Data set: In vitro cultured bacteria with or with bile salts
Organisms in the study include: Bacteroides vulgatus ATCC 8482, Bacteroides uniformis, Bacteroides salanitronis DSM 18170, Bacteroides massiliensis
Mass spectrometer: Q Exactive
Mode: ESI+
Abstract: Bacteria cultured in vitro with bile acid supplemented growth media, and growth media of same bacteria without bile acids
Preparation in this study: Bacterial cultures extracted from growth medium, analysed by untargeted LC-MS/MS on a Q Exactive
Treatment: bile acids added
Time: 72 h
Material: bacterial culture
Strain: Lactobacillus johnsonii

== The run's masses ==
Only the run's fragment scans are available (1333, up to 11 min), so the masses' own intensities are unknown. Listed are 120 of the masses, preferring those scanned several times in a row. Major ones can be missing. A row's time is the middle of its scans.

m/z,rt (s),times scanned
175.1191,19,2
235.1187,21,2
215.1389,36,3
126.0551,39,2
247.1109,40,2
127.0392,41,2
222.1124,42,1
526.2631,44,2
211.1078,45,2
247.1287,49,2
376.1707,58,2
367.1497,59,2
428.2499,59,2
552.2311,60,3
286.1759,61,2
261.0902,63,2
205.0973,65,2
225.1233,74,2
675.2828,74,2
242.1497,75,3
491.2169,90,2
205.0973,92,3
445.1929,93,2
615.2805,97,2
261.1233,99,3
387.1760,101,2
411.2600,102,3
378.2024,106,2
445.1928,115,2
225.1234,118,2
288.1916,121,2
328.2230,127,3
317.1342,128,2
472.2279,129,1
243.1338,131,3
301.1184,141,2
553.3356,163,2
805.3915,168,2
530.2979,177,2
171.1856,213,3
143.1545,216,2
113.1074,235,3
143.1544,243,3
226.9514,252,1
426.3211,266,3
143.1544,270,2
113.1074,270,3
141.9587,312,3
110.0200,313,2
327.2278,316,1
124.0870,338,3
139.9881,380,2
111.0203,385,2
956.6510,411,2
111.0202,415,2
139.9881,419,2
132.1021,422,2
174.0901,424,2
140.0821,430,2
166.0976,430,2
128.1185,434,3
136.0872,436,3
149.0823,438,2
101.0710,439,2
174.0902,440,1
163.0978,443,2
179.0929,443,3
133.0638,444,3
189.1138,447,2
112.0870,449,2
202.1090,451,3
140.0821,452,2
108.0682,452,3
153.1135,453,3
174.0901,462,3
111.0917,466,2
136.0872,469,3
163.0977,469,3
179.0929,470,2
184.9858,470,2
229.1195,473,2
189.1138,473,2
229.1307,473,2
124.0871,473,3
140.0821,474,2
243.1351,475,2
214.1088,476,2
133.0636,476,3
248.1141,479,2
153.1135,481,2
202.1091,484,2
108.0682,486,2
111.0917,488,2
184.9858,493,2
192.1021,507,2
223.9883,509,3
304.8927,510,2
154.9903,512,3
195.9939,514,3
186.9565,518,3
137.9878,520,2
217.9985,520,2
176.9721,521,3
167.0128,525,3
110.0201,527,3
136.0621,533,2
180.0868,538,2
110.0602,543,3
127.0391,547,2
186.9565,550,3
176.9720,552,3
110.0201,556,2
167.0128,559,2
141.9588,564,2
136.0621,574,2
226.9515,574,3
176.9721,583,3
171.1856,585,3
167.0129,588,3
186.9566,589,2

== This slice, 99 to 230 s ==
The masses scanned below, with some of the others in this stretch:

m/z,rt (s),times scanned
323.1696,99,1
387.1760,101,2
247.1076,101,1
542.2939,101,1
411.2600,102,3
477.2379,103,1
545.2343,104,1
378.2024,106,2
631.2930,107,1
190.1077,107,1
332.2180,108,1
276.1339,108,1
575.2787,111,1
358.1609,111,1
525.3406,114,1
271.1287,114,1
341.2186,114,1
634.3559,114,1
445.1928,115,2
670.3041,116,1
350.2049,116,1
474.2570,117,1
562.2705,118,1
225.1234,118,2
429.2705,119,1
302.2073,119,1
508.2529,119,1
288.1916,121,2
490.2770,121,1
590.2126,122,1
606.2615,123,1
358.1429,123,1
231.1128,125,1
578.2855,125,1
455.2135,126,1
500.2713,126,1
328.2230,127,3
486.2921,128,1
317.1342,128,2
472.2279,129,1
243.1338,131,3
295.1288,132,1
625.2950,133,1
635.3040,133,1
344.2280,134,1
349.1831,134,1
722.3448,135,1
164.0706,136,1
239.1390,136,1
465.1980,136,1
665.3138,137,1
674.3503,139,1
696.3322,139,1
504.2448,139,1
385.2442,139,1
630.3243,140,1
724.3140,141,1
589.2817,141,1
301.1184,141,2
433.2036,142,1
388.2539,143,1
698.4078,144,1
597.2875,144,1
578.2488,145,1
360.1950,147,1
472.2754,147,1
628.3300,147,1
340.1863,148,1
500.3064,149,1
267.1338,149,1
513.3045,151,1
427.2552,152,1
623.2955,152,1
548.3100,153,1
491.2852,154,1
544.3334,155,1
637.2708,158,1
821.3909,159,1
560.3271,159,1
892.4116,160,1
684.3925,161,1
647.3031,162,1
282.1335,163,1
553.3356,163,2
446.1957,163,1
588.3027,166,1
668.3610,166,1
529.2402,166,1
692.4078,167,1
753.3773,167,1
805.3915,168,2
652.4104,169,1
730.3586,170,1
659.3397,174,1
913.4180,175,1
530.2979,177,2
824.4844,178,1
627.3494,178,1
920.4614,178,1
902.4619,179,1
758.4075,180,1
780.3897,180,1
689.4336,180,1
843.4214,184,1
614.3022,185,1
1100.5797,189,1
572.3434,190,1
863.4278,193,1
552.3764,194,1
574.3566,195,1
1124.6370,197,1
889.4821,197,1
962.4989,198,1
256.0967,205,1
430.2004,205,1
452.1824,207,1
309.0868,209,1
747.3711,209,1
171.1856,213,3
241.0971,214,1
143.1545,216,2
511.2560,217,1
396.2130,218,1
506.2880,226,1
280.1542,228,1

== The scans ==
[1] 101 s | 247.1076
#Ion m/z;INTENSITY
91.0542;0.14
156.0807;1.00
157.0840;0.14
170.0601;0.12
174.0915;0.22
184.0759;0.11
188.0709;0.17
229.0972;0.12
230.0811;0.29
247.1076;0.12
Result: Ion formula C13H15N2O3+; adduct and structure open. (p = 1.00).
Peak assignments: 91.0542: C7H7+; 156.0807: C11H10N+; 170.0601: C11H8NO+; 174.0915: C11H12NO+; 184.0759: C12H10NO+; 188.0709: C11H10NO2+; 229.0972: C13H13N2O2+; 230.0811: C13H12NO3+; 247.1076: C13H15N2O3+ (precursor)

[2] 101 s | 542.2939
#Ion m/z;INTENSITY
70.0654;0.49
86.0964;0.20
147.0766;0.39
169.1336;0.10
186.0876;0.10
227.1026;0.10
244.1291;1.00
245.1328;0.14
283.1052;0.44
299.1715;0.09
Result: C23H40N7O8+; most likely C23H39N7O8 as [M+H]+. No structure assigned. (p = 0.98).
Candidates for C23H39N7O8 [M+H]+, with the chance of each: CC(C)CC(NC(=O)CNC(=O)C(N)CCC(N)=O)C(=O)N1CCCC1C(=O)NC(CCC(N)=O)C(=O)O (in silico) (0.10); CCC(C)C(NC(=O)CNC(=O)C(N)CCC(N)=O)C(=O)N1CCCC1C(=O)NC(CCC(N)=O)C(=O)O (in silico) (0.03); not listed (0.87)
Peak assignments: 70.0654: C4H8N+; 86.0964: C5H12N+; 147.0766: C5H11N2O3+; 169.1336: C9H17N2O+; 186.0876: C7H12N3O3+; 227.1026: C10H15N2O4+; 244.1291: C10H18N3O4+; 283.1052: C13H17NO6+•; 299.1715: C13H23N4O4+

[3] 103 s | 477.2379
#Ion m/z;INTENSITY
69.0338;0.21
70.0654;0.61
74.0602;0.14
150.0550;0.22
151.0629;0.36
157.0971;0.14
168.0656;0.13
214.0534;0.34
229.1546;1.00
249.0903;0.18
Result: C20H37N4O7S+; most likely C20H36N4O7S as [M+H]+. No structure assigned. (p = 0.95).
Peak assignments: 69.0338: C4H5O+; 70.0654: C4H8N+; 74.0602: C3H8NO+; 150.0550: C8H8NO2+; 151.0629: C8H9NO2+•; 157.0971: C7H13N2O2+; 168.0656: C8H10NO3+; 214.0534: C9H12NO3S+; 229.1546: C11H21N2O3+

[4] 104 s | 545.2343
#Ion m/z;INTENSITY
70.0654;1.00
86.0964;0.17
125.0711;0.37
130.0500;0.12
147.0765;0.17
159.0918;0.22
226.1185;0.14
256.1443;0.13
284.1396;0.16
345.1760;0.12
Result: C25H33N6O8+; most likely C25H32N6O8 as [M+H]+. No structure assigned. (p = 0.95).
Candidates for C25H32N6O8 [M+H]+, with the chance of each: NC(=O)CCC(NC(=O)C(CC(=O)O)NC(=O)C(Cc1c[nH]c2ccccc12)NC(=O)C1CCCN1)C(=O)O (in silico) (0.22); not listed (0.78)
Peak assignments: 70.0654: C4H8N+; 86.0964: C5H12N+; 125.0711: C6H9N2O+; 130.0500: C5H8NO3+; 147.0765: C5H11N2O3+; 159.0918: C10H11N2+; 226.1185: C10H16N3O3+; 256.1443: C15H18N3O+; 284.1396: C16H18N3O2+; 345.1760: C14H25N4O6+

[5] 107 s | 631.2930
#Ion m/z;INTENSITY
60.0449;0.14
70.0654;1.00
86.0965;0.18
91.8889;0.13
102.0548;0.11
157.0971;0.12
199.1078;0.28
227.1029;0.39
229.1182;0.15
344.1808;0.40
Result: C26H43N6O12+; most likely C26H42N6O12 as [M+H]+. No structure assigned. (p = 0.96).
Peak assignments: 60.0449: C2H6NO+; 70.0654: C4H8N+; 86.0965: C5H12N+; 102.0548: C4H8NO2+; 157.0971: C7H13N2O2+; 199.1078: C9H15N2O3+; 227.1029: C10H15N2O4+; 229.1182: C10H17N2O4+; 344.1808: C15H26N3O6+

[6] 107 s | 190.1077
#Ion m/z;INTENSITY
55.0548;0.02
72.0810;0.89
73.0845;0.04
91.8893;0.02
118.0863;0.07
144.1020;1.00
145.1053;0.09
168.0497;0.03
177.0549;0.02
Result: Ion formula C8H16NO4+; adduct and structure open. (p = 1.00).
Peak assignments: 72.0810: C4H10N+; 118.0863: C5H12NO2+; 144.1020: C7H14NO2+

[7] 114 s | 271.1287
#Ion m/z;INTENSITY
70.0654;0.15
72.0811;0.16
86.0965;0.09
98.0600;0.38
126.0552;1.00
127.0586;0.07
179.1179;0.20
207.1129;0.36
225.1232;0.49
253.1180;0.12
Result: C12H19N2O5+; most likely C12H18N2O5 as [M+H]+. No structure assigned. (p = 0.98). Class: Carboxylic acids and derivatives.
Candidates for C12H18N2O5 [M+H]+, with the chance of each: CC(C)C(NC(=O)C1CCCC(C(=O)O)=N1)C(=O)O (in silico) (0.17); not listed (0.83)
Peak assignments: 70.0654: C4H8N+; 72.0811: C4H10N+; 86.0965: C5H12N+; 98.0600: C5H8NO+; 126.0552: C6H8NO2+; 179.1179: C10H15N2O+; 207.1129: C11H15N2O2+; 225.1232: C11H17N2O3+; 253.1180: C12H17N2O4+

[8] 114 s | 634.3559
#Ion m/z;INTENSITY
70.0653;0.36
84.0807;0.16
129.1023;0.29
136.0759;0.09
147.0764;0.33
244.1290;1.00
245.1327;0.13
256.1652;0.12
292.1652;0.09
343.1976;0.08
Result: C30H48N7O8+; most likely C30H47N7O8 as [M+H]+. No structure assigned. (p = 0.95).
Candidates for C30H47N7O8 [M+H]+, with the chance of each: CC(C)C(NC(=O)C(CCCCN)NC(=O)C(N)Cc1ccc(O)cc1)C(=O)N1CCCC1C(=O)NC(CCC(N)=O)C(=O)O (in silico) (0.21); CC(C)C(NC(=O)C(Cc1ccc(O)cc1)NC(=O)C(N)CCCCN)C(=O)N1CCCC1C(=O)NC(CCC(N)=O)C(=O)O (in silico) (0.04); not listed (0.75)
Peak assignments: 70.0653: C4H8N+; 84.0807: C5H10N+; 129.1023: C6H13N2O+; 136.0759: C8H10NO+; 147.0764: C5H11N2O3+; 244.1290: C10H18N3O4+; 256.1652: C12H22N3O3+; 292.1652: C15H22N3O3+; 343.1976: C15H27N4O5+

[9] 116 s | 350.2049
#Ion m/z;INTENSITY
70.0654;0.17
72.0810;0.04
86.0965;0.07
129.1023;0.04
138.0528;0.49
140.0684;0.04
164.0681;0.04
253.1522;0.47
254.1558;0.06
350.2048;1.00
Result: C16H29N3NaO4+; most likely C16H29N3O4 as [M+Na]+. No structure assigned. (p = 0.96).
Candidates for C16H29N3O4 [M+Na]+, with the chance of each: Val-Leu-Pro, CC(C)CC(NC(=O)C(N)C(C)C)C(=O)N1CCCC1C(=O)O (0.22); Val-Ile-Pro, CCC(C)C(NC(=O)C(N)C(C)C)C(=O)N1CCCC1C(=O)O (0.14); not listed (0.64)
Peak assignments: 70.0654: C4H8N+; 72.0810: C4H10N+; 86.0965: C5H12N+; 129.1023: C6H13N2O+; 138.0528: C5H9NNaO2+; 140.0684: C5H11NNaO2+; 164.0681: C7H11NNaO2+; 253.1522: C11H22N2NaO3+; 350.2048: C16H29N3NaO4+ (precursor)

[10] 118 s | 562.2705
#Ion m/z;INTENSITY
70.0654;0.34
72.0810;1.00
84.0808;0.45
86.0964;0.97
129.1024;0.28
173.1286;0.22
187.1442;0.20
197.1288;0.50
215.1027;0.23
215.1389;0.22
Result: C23H40N5O11+; most likely C23H39N5O11 as [M+H]+. No structure assigned. (p = 0.95).
Candidates for C23H39N5O11 [M+H]+, with the chance of each: CCC(C)C(N)C(=O)NC(C(=O)NC(C(=O)NC(CC(=O)O)C(=O)NC(CC(=O)O)C(=O)O)C(C)C)C(C)O (in silico) (0.17); not listed (0.83)
Peak assignments: 70.0654: C4H8N+; 72.0810: C4H10N+; 84.0808: C5H10N+; 86.0964: C5H12N+; 129.1024: C6H13N2O+; 173.1286: C8H17N2O2+; 187.1442: C9H19N2O2+; 197.1288: C10H17N2O2+; 215.1027: C9H15N2O4+; 215.1389: C10H19N2O3+

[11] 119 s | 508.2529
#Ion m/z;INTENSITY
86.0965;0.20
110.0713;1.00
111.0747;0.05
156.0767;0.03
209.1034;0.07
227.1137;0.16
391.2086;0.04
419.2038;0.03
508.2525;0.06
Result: C22H34N7O7+; most likely C22H33N7O7 as [M+H]+. No structure assigned. (p = 0.96). Class: Polypeptides.
Candidates for C22H33N7O7 [M+H]+, with the chance of each: CCC(C)C(NC(=O)CNC(=O)C1CCC(=O)N1)C(=O)NC(Cc1cnc[nH]1)C(=O)NC(C)C(=O)O (in silico) (0.21); not listed (0.79)
Peak assignments: 86.0965: C5H12N+; 110.0713: C5H8N3+; 209.1034: C9H13N4O2+; 227.1137: C9H15N4O3+; 391.2086: C18H27N6O4+; 508.2525: C22H34N7O7+ (precursor)

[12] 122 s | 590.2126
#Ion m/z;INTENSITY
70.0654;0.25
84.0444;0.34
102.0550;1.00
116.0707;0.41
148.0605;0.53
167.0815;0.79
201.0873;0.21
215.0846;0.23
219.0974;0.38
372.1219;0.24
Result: C23H36N5O11S+; most likely C23H35N5O11S as [M+H]+. No structure assigned. (p = 0.95).
Candidates for C23H35N5O11S [M+H]+, with the chance of each: CSCCC(NC(=O)C1CCC(=O)N1)C(=O)NC(CCC(=O)O)C(=O)NC(C)C(=O)NC(CCC(=O)O)C(=O)O (in silico) (0.23); not listed (0.77)
Peak assignments: 70.0654: C4H8N+; 84.0444: C4H6NO+; 102.0550: C4H8NO2+; 116.0707: C5H10NO2+; 148.0605: C5H10NO4+; 167.0815: C8H11N2O2+; 201.0873: C8H13N2O4+; 215.0846: C9H15N2O2S+; 219.0974: C8H15N2O5+; 372.1219: C15H22N3O6S+

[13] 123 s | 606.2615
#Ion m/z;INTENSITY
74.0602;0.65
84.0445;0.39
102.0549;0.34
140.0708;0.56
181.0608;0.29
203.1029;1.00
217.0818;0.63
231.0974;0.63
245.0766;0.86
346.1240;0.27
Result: C24H40N5O13+; most likely C24H39N5O13 as [M+H]+. No structure assigned. (p = 0.97). Class: Carboxylic acids and derivatives.
Peak assignments: 74.0602: C3H8NO+; 84.0445: C4H6NO+; 102.0549: C4H8NO2+; 140.0708: C7H10NO2+; 181.0608: C8H9N2O3+; 203.1029: C8H15N2O4+; 217.0818: C8H13N2O5+; 231.0974: C9H15N2O5+; 245.0766: C9H13N2O6+; 346.1240: C13H20N3O8+

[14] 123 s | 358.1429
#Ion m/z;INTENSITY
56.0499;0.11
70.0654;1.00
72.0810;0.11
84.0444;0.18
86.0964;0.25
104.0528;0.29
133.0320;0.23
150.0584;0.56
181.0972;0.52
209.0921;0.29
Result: C15H24N3O5S+; most likely C15H23N3O5S as [M+H]+. No structure assigned. (p = 0.90).
Candidates, with the chance of each: Glu-Pro-Met, CSCCC(NC(=O)C1CCCN1C(=O)C(N)CCC(=O)O)C(=O)O as [M+H-H2O]+ (0.12); CSCCC(NC(=O)C1CCCN1C(=O)C1CCC(=O)N1)C(=O)O as [M+H]+ (in silico) (0.12); not listed (0.76)
Peak assignments: 56.0499: C3H6N+; 70.0654: C4H8N+; 72.0810: C4H10N+; 84.0444: C4H6NO+; 86.0964: C5H12N+; 104.0528: C4H10NS+; 133.0320: C5H9O2S+; 150.0584: C5H12NO2S+; 181.0972: C9H13N2O2+; 209.0921: C10H13N2O3+

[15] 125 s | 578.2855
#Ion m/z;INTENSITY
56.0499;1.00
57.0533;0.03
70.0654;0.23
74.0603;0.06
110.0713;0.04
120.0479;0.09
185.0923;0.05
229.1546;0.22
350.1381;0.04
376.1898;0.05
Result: C24H44N5O9S+; most likely C24H43N5O9S as [M+H]+. No structure assigned. (p = 0.99).
Candidates for C24H43N5O9S [M+H]+, with the chance of each: CC(C)CC(NC(=O)C1CCCN1C(=O)C(CCS(C)=O)NC(=O)C(NC(=O)C(N)C(C)O)C(C)O)C(=O)O (in silico) (0.10); CCC(C)C(NC(=O)C1CCCN1C(=O)C(CCS(C)=O)NC(=O)C(NC(=O)C(N)C(C)O)C(C)O)C(=O)O (in silico) (0.03); not listed (0.87)
Peak assignments: 56.0499: C3H6N+; 70.0654: C4H8N+; 74.0603: C3H8NO+; 120.0479: C4H10NOS+; 185.0923: C8H13N2O3+; 229.1546: C11H21N2O3+; 376.1898: C16H30N3O5S+

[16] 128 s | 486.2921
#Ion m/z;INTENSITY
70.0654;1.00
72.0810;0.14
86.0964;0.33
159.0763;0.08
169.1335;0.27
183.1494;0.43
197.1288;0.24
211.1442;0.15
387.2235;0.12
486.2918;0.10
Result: C22H40N5O7+; most likely C22H39N5O7 as [M+H]+. No structure assigned. (p = 0.99).
Candidates for C22H39N5O7 [M+H]+, with the chance of each: CC(C)CC(NC(=O)C1CCCN1C(=O)C(N)C(C)C)C(=O)NCC(=O)NC(C(=O)O)C(C)O (in silico) (0.12); not listed (0.88)
Peak assignments: 70.0654: C4H8N+; 72.0810: C4H10N+; 86.0964: C5H12N+; 159.0763: C6H11N2O3+; 169.1335: C9H17N2O+; 183.1494: C10H19N2O+; 197.1288: C10H17N2O2+; 211.1442: C11H19N2O2+; 387.2235: C17H31N4O6+; 486.2918: C22H40N5O7+ (precursor)

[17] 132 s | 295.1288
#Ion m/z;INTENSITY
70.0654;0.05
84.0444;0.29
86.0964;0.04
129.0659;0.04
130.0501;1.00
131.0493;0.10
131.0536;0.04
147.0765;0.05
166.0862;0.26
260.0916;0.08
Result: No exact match. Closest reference: Phenylacetylglutamine, NC(=O)CCC(NC(=O)Cc1ccccc1)C(=O)O ([M+H]+ 265.1183), shifted by +30.0106 (+CH2O). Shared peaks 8, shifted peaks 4. Likely C14H18N2O5, observed as [M+H]+. Treat the relationship as a lead only.
Peak assignments: 84.0444: C4H6NO+; 129.0659: C5H9N2O2+; 130.0501: C5H8NO3+; 131.0493: C9H7O+; 147.0765: C5H11N2O3+; 166.0862: C9H12NO2+

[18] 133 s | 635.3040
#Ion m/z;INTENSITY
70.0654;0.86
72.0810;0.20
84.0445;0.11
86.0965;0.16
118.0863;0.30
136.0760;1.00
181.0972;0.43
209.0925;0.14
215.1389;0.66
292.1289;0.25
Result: C29H43N6O10+; most likely C29H42N6O10 as [M+H]+. No structure assigned. (p = 0.98).
Candidates for C29H42N6O10 [M+H]+, with the chance of each: CC(C)C(NC(=O)C1CCCN1C(=O)C(CCC(=O)O)NC(=O)C(CCC(N)=O)NC(=O)C(N)Cc1ccc(O)cc1)C(=O)O (in silico) (0.23); not listed (0.77)
Peak assignments: 70.0654: C4H8N+; 72.0810: C4H10N+; 84.0445: C4H6NO+; 86.0965: C5H12N+; 118.0863: C5H12NO2+; 136.0760: C8H10NO+; 181.0972: C9H13N2O2+; 209.0925: C10H13N2O3+; 215.1389: C10H19N2O3+; 292.1289: C14H18N3O4+

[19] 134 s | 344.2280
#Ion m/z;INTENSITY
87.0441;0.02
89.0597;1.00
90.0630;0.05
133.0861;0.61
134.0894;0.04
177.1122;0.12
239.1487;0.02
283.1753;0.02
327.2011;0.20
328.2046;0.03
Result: C14H30O8, seen as [M+NH4]+; assigned to heptaethylene glycol, OCCOCCOCCOCCOCCOCCOCCO. (p = 0.96). Class: Organooxygen compounds.
Candidates for C14H30O8 [M+NH4]+, with the chance of each: heptaethylene glycol, OCCOCCOCCOCCOCCOCCOCCO (0.96); not listed (0.04)
Peak assignments: 89.0597: C4H9O2+ (piece *CCOCCO); 133.0861: C6H13O3+ (piece *CCOCCOCCO); 177.1122: C8H17O4+ (piece *CCOCCOCCOCCO); 327.2011: C14H31O8+

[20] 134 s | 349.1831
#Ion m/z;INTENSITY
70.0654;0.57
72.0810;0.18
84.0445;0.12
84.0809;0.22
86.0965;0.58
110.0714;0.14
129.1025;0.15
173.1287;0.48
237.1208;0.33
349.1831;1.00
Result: Comes out with scan 19, and together they fit one molecule, C14H30O8, as [M+NH4]+ there and [M+Na]+ here. From this scan alone: Tentative formulas, best first: C12H25N6O6+ 0.59. Top candidate: [M+H]+ of C12H24N6O6. Assuming C12H25N6O6+: assigned product ions: 173.1287 C8H17N2O2+, 129.1025 C6H13N2O+, 110.0714 C5H8N3+, 86.0965 C5H12N+, 84.0809 C5H10N+, 84.0445 C4H6NO+, 72.0810 C4H10N+, 70.0654 C4H8N+. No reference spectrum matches.

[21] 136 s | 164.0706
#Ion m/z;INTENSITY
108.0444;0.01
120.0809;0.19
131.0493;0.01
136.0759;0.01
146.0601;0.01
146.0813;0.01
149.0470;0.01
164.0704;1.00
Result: C9H10NO2+; most likely C9H9NO2 as [M+H]+. No structure assigned. (p = 0.90).
Peak assignments: 108.0444: C6H6NO+; 120.0809: C8H10N+; 136.0759: C8H10NO+; 146.0601: C9H8NO+; 164.0704: C9H10NO2+ (precursor)

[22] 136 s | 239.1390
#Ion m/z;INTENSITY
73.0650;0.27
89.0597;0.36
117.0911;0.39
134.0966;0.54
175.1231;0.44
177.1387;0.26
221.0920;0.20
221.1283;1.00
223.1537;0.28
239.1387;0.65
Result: Ion formula C12H19N2O3+; adduct and structure open. (p = 0.99).
Peak assignments: 73.0650: C4H9O+; 117.0911: C6H13O2+; 134.0966: C9H12N+; 175.1231: C11H15N2+; 177.1387: C11H17N2+; 221.1283: C12H17N2O2+; 239.1387: C12H19N2O3+ (precursor)

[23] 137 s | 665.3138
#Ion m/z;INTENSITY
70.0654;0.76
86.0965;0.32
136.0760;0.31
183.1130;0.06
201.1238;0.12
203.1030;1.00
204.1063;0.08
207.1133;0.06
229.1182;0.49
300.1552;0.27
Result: C30H45N6O11+; most likely C30H44N6O11 as [M+H]+. No structure assigned. (p = 0.99). Class: Polypeptides.
Candidates for C30H44N6O11 [M+H]+, with the chance of each: CC(C)CC(N)C(=O)NC(CC(=O)O)C(=O)NC(C)C(=O)NC(Cc1ccc(O)cc1)C(=O)N1CCCC1C(=O)NC(CO)C(=O)O (in silico) (0.14); not listed (0.86)
Peak assignments: 70.0654: C4H8N+; 86.0965: C5H12N+; 136.0760: C8H10NO+; 183.1130: C9H15N2O2+; 201.1238: C9H17N2O3+; 203.1030: C8H15N2O4+; 207.1133: C11H15N2O2+; 229.1182: C10H17N2O4+; 300.1552: C13H22N3O5+

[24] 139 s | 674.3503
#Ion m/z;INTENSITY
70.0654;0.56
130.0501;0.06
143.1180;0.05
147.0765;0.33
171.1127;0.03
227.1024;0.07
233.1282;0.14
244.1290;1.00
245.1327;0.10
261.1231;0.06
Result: Tentatively CC(N)C(=O)NC(C(=O)N1CCCC1C(=O)NC(Cc1ccc(O)cc1)C(=O)N1CCCC1C(=O)NC(CCC(N)=O)C(=O)O)C(C)C or a related isomer (C32H47N7O9, [M+H]+). (p = 0.56). Class: Carboxylic acids and derivatives.
Peak assignments: 70.0654: C4H8N+; 130.0501: C5H8NO3+; 143.1180: C7H15N2O+; 147.0765: C5H11N2O3+; 227.1024: C10H15N2O4+; 233.1282: C13H17N2O2+; 244.1290: C10H18N3O4+; 261.1231: C14H17N2O3+

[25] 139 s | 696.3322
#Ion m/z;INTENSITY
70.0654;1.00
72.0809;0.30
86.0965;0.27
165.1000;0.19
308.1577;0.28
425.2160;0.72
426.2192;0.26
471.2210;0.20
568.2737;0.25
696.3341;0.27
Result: Appears at about the same time as scan 24, and the two masses fit one molecule, C32H47N7O9, as [M+H]+ there and [M+Na]+ here. The ion is then C32H47N7NaO9+.
Candidates for C32H47N7O9 [M+Na]+, with the chance of each: CC(N)C(=O)NC(C(=O)N1CCCC1C(=O)NC(Cc1ccc(O)cc1)C(=O)N1CCCC1C(=O)NC(CCC(N)=O)C(=O)O)C(C)C (0.12); CCC(C)C(NC(=O)CN)C(=O)N1CCCC1C(=O)NC(Cc1ccc(O)cc1)C(=O)N1CCCC1C(=O)NC(CCC(N)=O)C(=O)O (in silico) (0.03); not listed (0.85)
Peak assignments: 70.0654: C4H8N+; 72.0809: C4H10N+; 86.0965: C5H12N+; 165.1000: C7H14N2NaO+; 696.3341: C32H47N7NaO9+ (precursor)

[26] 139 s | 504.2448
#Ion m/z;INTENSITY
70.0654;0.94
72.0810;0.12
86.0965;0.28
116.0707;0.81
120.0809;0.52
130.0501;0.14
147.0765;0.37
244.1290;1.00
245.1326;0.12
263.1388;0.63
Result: Ion formula C24H34N5O7+; adduct and structure open. (p = 1.00).
Peak assignments: 70.0654: C4H8N+; 72.0810: C4H10N+; 86.0965: C5H12N+; 116.0707: C5H10NO2+; 120.0809: C8H10N+; 130.0501: C5H8NO3+; 147.0765: C5H11N2O3+; 244.1290: C10H18N3O4+; 263.1388: C14H19N2O3+

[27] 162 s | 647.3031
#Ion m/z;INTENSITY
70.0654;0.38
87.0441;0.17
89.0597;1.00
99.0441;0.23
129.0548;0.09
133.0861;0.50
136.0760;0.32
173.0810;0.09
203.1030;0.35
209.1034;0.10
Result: Best ion formula, uncertain: C30H43N6O10+. The call may need more than this one scan. (p = 0.54).
Peak assignments: 70.0654: C4H8N+; 87.0441: C4H7O2+; 89.0597: C4H9O2+; 99.0441: C5H7O2+; 129.0548: C6H9O3+; 133.0861: C6H13O3+; 136.0760: C8H10NO+; 173.0810: C8H13O4+; 203.1030: C8H15N2O4+; 209.1034: C9H13N4O2+

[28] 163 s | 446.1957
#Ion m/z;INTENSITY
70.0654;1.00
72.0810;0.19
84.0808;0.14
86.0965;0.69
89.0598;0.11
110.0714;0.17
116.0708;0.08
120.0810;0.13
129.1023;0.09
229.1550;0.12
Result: C19H32N3O7S+; most likely C19H31N3O7S as [M+H]+. No structure assigned. (p = 0.89).
Peak assignments: 70.0654: C4H8N+; 72.0810: C4H10N+; 84.0808: C5H10N+; 86.0965: C5H12N+; 89.0598: C4H9O2+; 110.0714: C5H8N3+; 116.0708: C5H10NO2+; 120.0810: C8H10N+; 129.1023: C6H13N2O+; 229.1550: C11H21N2O3+

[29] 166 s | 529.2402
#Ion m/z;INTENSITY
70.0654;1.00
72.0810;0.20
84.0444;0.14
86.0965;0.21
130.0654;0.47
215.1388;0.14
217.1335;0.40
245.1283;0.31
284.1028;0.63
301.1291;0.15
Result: Small ions: 130.0654 C9H8N+, 86.0965 C5H12N+, 84.0444 C4H6NO+, 72.0810 C4H10N+, 70.0654 C4H8N+. Possible markers: 130.0654 (indole methylene), 86.0965 (leucine or isoleucine immonium), 70.0654 (proline immonium). No confident formula. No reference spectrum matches.

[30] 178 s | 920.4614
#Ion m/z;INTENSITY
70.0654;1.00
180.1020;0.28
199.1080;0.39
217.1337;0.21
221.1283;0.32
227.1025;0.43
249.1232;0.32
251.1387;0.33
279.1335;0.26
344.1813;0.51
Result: Small ions: 70.0654 C4H8N+. Possible markers: 70.0654 (proline immonium). No confident formula. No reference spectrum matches.

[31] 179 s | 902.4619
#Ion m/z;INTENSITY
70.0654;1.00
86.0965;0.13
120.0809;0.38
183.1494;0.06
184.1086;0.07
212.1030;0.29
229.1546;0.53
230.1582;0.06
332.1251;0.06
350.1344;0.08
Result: Tentatively CCC(C)C(NC(=O)C1CCCN1C(=O)C(CC(N)=O)NC(=O)C1CCCN1C(=O)C(NC(=O)C(CC(=O)O)NC(=O)C(CO)NC(=O)C(N)Cc1ccccc1)C(C)CC)C(=O)O or a related isomer (C42H63N9O13, [M+H]+). (p = 0.51).
Candidates for C42H63N9O13 [M+H]+, with the chance of each: CCC(C)C(NC(=O)C1CCCN1C(=O)C(CC(N)=O)NC(=O)C1CCCN1C(=O)C(NC(=O)C(CC(=O)O)NC(=O)C(CO)NC(=O)C(N)Cc1ccccc1)C(C)CC)C(=O)O (0.28); CCC(C)C(NC(=O)C(CC(=O)O)NC(=O)C(CO)NC(=O)C(N)Cc1ccccc1)C(=O)N1CCCC1C(=O)NC(CC(N)=O)C(=O)N1CCCC1C(=O)NC(CC(C)C)C(=O)O (in silico) (0.03); not listed (0.69)
Peak assignments: 70.0654: C4H8N+; 86.0965: C5H12N+; 120.0809: C8H10N+; 183.1494: C10H19N2O+; 184.1086: C8H14N3O2+; 212.1030: C9H14N3O3+; 229.1546: C11H21N2O3+; 350.1344: C16H20N3O6+

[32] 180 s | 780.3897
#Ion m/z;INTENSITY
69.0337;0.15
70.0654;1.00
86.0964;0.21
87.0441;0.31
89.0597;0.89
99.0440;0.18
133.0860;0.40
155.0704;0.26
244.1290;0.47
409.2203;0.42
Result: C37H55N7NaO10+; most likely C37H55N7O10 as [M+Na]+. No structure assigned. A better scan would help confirm this. (p = 0.84).
Peak assignments: 69.0337: C4H5O+; 70.0654: C4H8N+; 86.0964: C5H12N+; 87.0441: C4H7O2+; 99.0440: C5H7O2+; 155.0704: C8H11O3+

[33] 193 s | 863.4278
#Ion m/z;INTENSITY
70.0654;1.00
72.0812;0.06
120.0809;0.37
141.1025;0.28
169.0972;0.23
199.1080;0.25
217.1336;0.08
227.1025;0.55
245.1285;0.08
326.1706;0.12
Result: Ion formula C43H59N8O11+; adduct and structure open. (p = 0.95).
Peak assignments: 70.0654: C4H8N+; 72.0812: C4H10N+; 120.0809: C8H10N+; 141.1025: C7H13N2O+; 169.0972: C8H13N2O2+; 199.1080: C9H15N2O3+; 217.1336: C13H17N2O+; 227.1025: C10H15N2O4+; 245.1285: C14H17N2O2+; 326.1706: C15H24N3O5+

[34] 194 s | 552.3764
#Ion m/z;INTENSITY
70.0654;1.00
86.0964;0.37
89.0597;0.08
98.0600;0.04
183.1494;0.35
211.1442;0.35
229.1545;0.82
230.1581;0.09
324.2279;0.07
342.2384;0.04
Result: C28H50N5O6+; most likely C28H49N5O6 as [M+H]+. No structure assigned. (p = 0.99).
Candidates for C28H49N5O6 [M+H]+, with the chance of each: CC(C)CC(N)C(=O)N1CCCC1C(=O)NC(CC(C)C)C(=O)N1CCCC1C(=O)NC(CC(C)C)C(=O)O (0.22); CCC(C)C(N)C(=O)N1CCCC1C(=O)NC(C(=O)N1CCCC1C(=O)NC(C(=O)O)C(C)CC)C(C)CC (in silico) (0.14); not listed (0.64)
Peak assignments: 70.0654: C4H8N+; 86.0964: C5H12N+; 183.1494: C10H19N2O+; 211.1442: C11H19N2O2+; 229.1545: C11H21N2O3+; 324.2279: C17H30N3O3+

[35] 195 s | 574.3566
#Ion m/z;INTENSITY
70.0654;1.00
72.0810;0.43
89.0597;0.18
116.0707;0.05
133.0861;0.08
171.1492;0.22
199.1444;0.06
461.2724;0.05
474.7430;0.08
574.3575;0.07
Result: Appears at about the same time as scan 34, and the two masses fit one molecule, C28H49N5O6, as [M+H]+ there and [M+Na]+ here. The ion is then C28H49N5NaO6+.
Peak assignments: 70.0654: C4H8N+; 72.0810: C4H10N+; 116.0707: C5H10NO2+; 171.1492: C9H19N2O+; 199.1444: C10H19N2O2+; 461.2724: C22H38N4NaO5+; 574.3575: C28H49N5NaO6+ (precursor)

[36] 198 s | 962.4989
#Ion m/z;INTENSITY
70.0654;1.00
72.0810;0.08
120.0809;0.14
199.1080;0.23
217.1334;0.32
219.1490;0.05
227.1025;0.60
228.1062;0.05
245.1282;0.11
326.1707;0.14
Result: Ion formula C48H68N9O12+; adduct and structure open. (p = 0.91).
Peak assignments: 70.0654: C4H8N+; 72.0810: C4H10N+; 120.0809: C8H10N+; 199.1080: C9H15N2O3+; 217.1334: C13H17N2O+; 219.1490: C13H19N2O+; 227.1025: C10H15N2O4+; 245.1282: C14H17N2O2+; 326.1707: C15H24N3O5+

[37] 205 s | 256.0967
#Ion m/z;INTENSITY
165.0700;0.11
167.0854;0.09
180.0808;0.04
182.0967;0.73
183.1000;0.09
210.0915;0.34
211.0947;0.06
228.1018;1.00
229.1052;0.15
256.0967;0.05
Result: C15H14NO3+; most likely C15H13NO3 as [M+H]+. No structure assigned. (p = 0.79).
Candidates for C15H13NO3 [M+H]+, with the chance of each: O=Cc1ccc2n1C(Cc1ccccc1)C(=O)OC2 (0.31); not listed (0.69)
Peak assignments: 165.0700: C13H9+; 167.0854: C13H11+; 180.0808: C13H10N+; 182.0967: C13H12N+; 210.0915: C14H12NO+; 228.1018: C14H14NO2+; 256.0967: C15H14NO3+ (precursor)

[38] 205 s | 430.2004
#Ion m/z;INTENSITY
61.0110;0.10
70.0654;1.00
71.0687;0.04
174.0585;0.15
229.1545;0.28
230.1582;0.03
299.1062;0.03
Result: C19H32N3O6S+; most likely C19H31N3O6S as [M+H]+. No structure assigned. (p = 0.97).
Peak assignments: 61.0110: C2H5S+; 70.0654: C4H8N+; 174.0585: C7H12NO2S+; 229.1545: C11H21N2O3+

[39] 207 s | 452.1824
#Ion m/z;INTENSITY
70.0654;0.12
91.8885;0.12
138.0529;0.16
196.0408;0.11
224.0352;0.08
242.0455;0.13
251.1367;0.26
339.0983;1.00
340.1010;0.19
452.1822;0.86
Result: Elutes with scan 38, and the two masses fit one molecule, C19H31N3O6S, as [M+H]+ there and [M+Na]+ here. The ion is then C19H31N3NaO6S+.
Peak assignments: 70.0654: C4H8N+; 138.0529: C5H9NNaO2+; 196.0408: C7H11NNaO2S+; 251.1367: C11H20N2NaO3+; 339.0983: C13H20N2NaO5S+; 452.1822: C19H31N3NaO6S+ (precursor)

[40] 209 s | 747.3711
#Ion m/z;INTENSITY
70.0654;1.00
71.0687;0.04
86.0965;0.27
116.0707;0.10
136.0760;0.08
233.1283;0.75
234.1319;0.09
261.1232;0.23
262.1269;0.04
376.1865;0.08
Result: Ion formula C39H51N6O9+; adduct and structure open. (p = 0.98).
Peak assignments: 70.0654: C4H8N+; 86.0965: C5H12N+; 116.0707: C5H10NO2+; 136.0760: C8H10NO+; 233.1283: C13H17N2O2+; 261.1232: C14H17N2O3+; 376.1865: C19H26N3O5+

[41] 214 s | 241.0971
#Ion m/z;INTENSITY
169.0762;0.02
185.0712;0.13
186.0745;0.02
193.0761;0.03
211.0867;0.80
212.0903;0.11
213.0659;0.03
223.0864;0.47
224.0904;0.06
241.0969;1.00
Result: C14H13N2O2+; most likely C14H12N2O2 as [M+H]+. No structure assigned. (p = 0.98).
Candidates for C14H12N2O2 [M+H]+, with the chance of each: 3-hydroxy-1-(9H-pyrido[3,4-b]indol-1-yl)propan-1-one, O=C(CCO)c1nccc2c1[nH]c1ccccc12 (in silico) (0.21); not listed (0.79)
Peak assignments: 185.0712: C11H9N2O+; 211.0867: C13H11N2O+; 223.0864: C14H11N2O+; 241.0969: C14H13N2O2+ (precursor)

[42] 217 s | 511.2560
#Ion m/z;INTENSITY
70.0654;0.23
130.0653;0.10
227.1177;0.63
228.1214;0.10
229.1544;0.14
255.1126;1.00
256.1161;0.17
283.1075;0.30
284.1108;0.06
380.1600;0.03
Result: C27H35N4O6+; most likely C27H34N4O6 as [M+H]+. No structure assigned. (p = 0.97).
Peak assignments: 70.0654: C4H8N+; 130.0653: C9H8N+; 227.1177: C14H15N2O+; 229.1544: C11H21N2O3+; 255.1126: C15H15N2O2+; 283.1075: C16H15N2O3+

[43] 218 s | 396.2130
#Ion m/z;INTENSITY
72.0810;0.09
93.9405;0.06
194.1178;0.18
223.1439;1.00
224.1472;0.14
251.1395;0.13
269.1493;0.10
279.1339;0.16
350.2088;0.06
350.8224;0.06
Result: C19H30N3O6+; most likely C19H29N3O6 as [M+H]+. No structure assigned. (p = 0.94).
Peak assignments: 72.0810: C4H10N+; 194.1178: C11H16NO2+; 223.1439: C12H19N2O2+; 251.1395: C13H19N2O3+; 269.1493: C13H21N2O4+; 279.1339: C14H19N2O4+; 350.2088: C18H28N3O4+

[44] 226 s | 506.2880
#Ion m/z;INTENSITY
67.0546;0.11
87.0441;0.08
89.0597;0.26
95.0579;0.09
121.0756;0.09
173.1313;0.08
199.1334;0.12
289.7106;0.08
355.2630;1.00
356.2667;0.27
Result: Small ions: 121.0756 C7H9N2+, 89.0597 C4H9O2+, 87.0441 C4H7O2+, 67.0546 C5H7+. Possible markers: 89.0597 (polyethylene glycol unit). No confident formula. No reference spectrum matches.

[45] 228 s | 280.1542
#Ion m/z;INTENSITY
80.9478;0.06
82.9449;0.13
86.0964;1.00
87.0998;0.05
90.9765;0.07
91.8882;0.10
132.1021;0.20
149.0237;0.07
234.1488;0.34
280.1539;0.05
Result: Ion formula C15H22NO4+; adduct and structure open. (p = 1.00). Class: Carboxylic acids and derivatives.
Peak assignments: 86.0964: C5H12N+; 132.1021: C6H14NO2+; 149.0237: C8H5O3+; 234.1488: C14H20NO2+; 280.1539: C15H22NO4+ (precursor)

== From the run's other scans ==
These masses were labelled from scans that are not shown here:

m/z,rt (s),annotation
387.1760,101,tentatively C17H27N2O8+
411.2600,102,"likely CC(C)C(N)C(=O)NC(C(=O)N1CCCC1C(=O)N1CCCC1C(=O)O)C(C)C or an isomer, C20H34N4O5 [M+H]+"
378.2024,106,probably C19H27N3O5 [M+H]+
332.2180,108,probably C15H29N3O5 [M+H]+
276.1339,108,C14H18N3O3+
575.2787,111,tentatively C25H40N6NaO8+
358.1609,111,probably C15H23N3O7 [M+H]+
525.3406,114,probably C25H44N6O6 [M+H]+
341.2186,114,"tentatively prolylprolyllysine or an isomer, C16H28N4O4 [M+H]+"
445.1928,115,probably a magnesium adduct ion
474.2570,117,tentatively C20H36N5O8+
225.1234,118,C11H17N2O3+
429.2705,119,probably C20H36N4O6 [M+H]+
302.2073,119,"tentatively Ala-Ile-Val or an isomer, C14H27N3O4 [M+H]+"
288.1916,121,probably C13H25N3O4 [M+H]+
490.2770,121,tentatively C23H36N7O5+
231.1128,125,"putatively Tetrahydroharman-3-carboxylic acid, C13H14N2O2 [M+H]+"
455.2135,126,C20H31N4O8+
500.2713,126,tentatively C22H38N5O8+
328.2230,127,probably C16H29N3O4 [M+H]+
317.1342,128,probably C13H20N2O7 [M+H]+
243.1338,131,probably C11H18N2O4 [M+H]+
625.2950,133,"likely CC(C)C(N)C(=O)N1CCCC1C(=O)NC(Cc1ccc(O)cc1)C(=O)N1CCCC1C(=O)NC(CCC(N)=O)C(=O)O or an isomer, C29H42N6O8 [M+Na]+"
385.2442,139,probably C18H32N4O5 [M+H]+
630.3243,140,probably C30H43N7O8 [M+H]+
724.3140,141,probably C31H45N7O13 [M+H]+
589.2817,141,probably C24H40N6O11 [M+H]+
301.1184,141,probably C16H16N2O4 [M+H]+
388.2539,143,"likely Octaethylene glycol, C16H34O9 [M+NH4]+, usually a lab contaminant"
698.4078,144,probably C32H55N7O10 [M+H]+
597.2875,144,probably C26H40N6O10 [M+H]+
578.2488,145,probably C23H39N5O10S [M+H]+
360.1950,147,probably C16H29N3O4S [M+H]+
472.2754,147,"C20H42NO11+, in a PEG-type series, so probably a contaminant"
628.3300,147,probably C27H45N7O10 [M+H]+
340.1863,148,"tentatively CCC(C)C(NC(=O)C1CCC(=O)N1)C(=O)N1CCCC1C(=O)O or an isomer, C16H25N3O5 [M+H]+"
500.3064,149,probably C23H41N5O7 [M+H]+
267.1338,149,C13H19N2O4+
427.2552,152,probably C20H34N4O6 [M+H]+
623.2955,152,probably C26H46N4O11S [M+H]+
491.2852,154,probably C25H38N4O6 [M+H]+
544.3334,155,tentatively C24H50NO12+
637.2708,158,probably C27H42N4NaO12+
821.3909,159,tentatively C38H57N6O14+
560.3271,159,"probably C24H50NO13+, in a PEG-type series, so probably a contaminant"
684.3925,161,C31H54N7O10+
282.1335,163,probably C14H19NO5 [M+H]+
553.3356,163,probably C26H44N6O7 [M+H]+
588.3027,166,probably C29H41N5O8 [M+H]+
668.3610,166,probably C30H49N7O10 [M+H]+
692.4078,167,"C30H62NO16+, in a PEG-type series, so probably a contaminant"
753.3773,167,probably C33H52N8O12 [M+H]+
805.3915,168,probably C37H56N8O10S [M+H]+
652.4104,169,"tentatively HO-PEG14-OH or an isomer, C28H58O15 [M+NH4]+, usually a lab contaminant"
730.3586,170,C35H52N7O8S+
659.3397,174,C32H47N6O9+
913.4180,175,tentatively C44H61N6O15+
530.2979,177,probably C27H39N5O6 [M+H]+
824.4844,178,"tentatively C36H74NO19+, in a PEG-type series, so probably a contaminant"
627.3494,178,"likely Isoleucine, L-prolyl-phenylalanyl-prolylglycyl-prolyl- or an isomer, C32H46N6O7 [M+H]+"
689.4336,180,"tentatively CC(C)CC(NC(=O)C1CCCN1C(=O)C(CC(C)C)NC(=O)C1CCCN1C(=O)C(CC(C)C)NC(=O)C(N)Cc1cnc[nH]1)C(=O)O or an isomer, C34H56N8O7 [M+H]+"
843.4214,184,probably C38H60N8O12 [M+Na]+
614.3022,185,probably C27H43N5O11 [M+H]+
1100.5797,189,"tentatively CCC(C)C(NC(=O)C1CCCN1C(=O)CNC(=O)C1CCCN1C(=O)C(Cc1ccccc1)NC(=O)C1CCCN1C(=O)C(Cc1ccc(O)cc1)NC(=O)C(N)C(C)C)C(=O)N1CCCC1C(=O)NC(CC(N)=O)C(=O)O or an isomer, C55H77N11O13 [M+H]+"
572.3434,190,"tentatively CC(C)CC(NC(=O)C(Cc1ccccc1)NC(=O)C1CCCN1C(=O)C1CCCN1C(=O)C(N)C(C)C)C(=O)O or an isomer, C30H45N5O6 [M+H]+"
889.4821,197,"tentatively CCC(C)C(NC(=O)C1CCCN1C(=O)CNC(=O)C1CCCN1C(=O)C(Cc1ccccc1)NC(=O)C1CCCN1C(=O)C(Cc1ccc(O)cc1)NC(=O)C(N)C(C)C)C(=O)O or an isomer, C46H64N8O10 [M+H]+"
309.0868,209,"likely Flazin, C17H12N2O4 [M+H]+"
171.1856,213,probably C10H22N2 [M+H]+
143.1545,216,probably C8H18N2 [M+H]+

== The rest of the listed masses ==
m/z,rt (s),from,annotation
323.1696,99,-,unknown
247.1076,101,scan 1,C13H15N2O3+
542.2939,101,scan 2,probably C23H39N7O8 [M+H]+
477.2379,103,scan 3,probably C20H36N4O7S [M+H]+
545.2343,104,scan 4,probably C25H32N6O8 [M+H]+
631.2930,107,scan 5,probably C26H42N6O12 [M+H]+
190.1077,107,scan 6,C8H16NO4+
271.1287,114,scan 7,probably C12H18N2O5 [M+H]+
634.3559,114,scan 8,probably C30H47N7O8 [M+H]+
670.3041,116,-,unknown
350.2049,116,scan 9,probably C16H29N3O4 [M+Na]+
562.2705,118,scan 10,probably C23H39N5O11 [M+H]+
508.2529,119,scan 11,probably C22H33N7O7 [M+H]+
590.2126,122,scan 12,probably C23H35N5O11S [M+H]+
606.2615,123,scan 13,probably C24H39N5O13 [M+H]+
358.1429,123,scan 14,probably C15H23N3O5S [M+H]+
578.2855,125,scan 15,probably C24H43N5O9S [M+H]+
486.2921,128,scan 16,probably C22H39N5O7 [M+H]+
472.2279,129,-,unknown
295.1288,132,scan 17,probably C14H18N2O5 [M+H]+
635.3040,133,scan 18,probably C29H42N6O10 [M+H]+
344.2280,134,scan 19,"heptaethylene glycol, C14H30O8 [M+NH4]+, usually a lab contaminant"
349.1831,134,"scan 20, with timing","probably [M+Na]+ of the molecule that gives 344.2280 (heptaethylene glycol), usually a lab contaminant"
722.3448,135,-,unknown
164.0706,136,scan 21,probably C9H9NO2 [M+H]+
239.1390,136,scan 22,C12H19N2O3+
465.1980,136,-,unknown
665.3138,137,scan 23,probably C30H44N6O11 [M+H]+
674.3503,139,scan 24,"tentatively CC(N)C(=O)NC(C(=O)N1CCCC1C(=O)NC(Cc1ccc(O)cc1)C(=O)N1CCCC1C(=O)NC(CCC(N)=O)C(=O)O)C(C)C or an isomer, C32H47N7O9 [M+H]+"
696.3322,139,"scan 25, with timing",probably [M+Na]+ of the molecule that gives 674.3503 (C32H47N7O9)
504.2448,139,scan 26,C24H34N5O7+
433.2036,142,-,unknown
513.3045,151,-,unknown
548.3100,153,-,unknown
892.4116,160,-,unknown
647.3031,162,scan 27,tentatively C30H43N6O10+
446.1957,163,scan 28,probably C19H31N3O7S [M+H]+
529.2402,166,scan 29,unknown
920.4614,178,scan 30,unknown
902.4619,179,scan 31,"tentatively CCC(C)C(NC(=O)C1CCCN1C(=O)C(CC(N)=O)NC(=O)C1CCCN1C(=O)C(NC(=O)C(CC(=O)O)NC(=O)C(CO)NC(=O)C(N)Cc1ccccc1)C(C)CC)C(=O)O or an isomer, C42H63N9O13 [M+H]+"
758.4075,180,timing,probably [M+H]+ of the molecule that gives 780.3897 (C37H55N7O10)
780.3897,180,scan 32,probably C37H55N7O10 [M+Na]+
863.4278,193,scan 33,C43H59N8O11+
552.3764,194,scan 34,probably C28H49N5O6 [M+H]+
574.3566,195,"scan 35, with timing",probably [M+Na]+ of the molecule that gives 552.3764 (C28H49N5O6)
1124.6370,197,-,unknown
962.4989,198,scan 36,C48H68N9O12+
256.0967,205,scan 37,probably C15H13NO3 [M+H]+
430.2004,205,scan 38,probably C19H31N3O6S [M+H]+
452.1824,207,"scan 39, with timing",probably [M+Na]+ of the molecule that gives 430.2004 (C19H31N3O6S)
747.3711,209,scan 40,C39H51N6O9+
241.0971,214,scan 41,probably C14H12N2O2 [M+H]+
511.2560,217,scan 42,probably C27H34N4O6 [M+H]+
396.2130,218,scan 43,probably C19H29N3O6 [M+H]+
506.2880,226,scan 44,unknown
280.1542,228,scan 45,C15H22NO4+

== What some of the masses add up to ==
- At 134 s, 2 masses probably come from one molecule, heptaethylene glycol (C14H30O8), usually a lab contaminant: 344.2280 [M+NH4]+ and 349.1831 [M+Na]+.
- At 139 s, 2 masses probably come from one molecule, tentatively CC(N)C(=O)NC(C(=O)N1CCCC1C(=O)NC(Cc1ccc(O)cc1)C(=O)N1CCCC1C(=O)NC(CCC(N)=O)C(=O)O)C(C)C or an isomer (C32H47N7O9): 674.3503 [M+H]+ and 696.3322 [M+Na]+.
- At 180 s, 2 masses probably come from one molecule, C37H55N7O10: 780.3897 [M+Na]+ and 758.4075 [M+H]+.
- At 194 s, 2 masses probably come from one molecule, C28H49N5O6: 552.3764 [M+H]+ and 574.3566 [M+Na]+.
- At 205 s, 2 masses probably come from one molecule, C19H31N3O6S: 430.2004 [M+H]+ and 452.1824 [M+Na]+.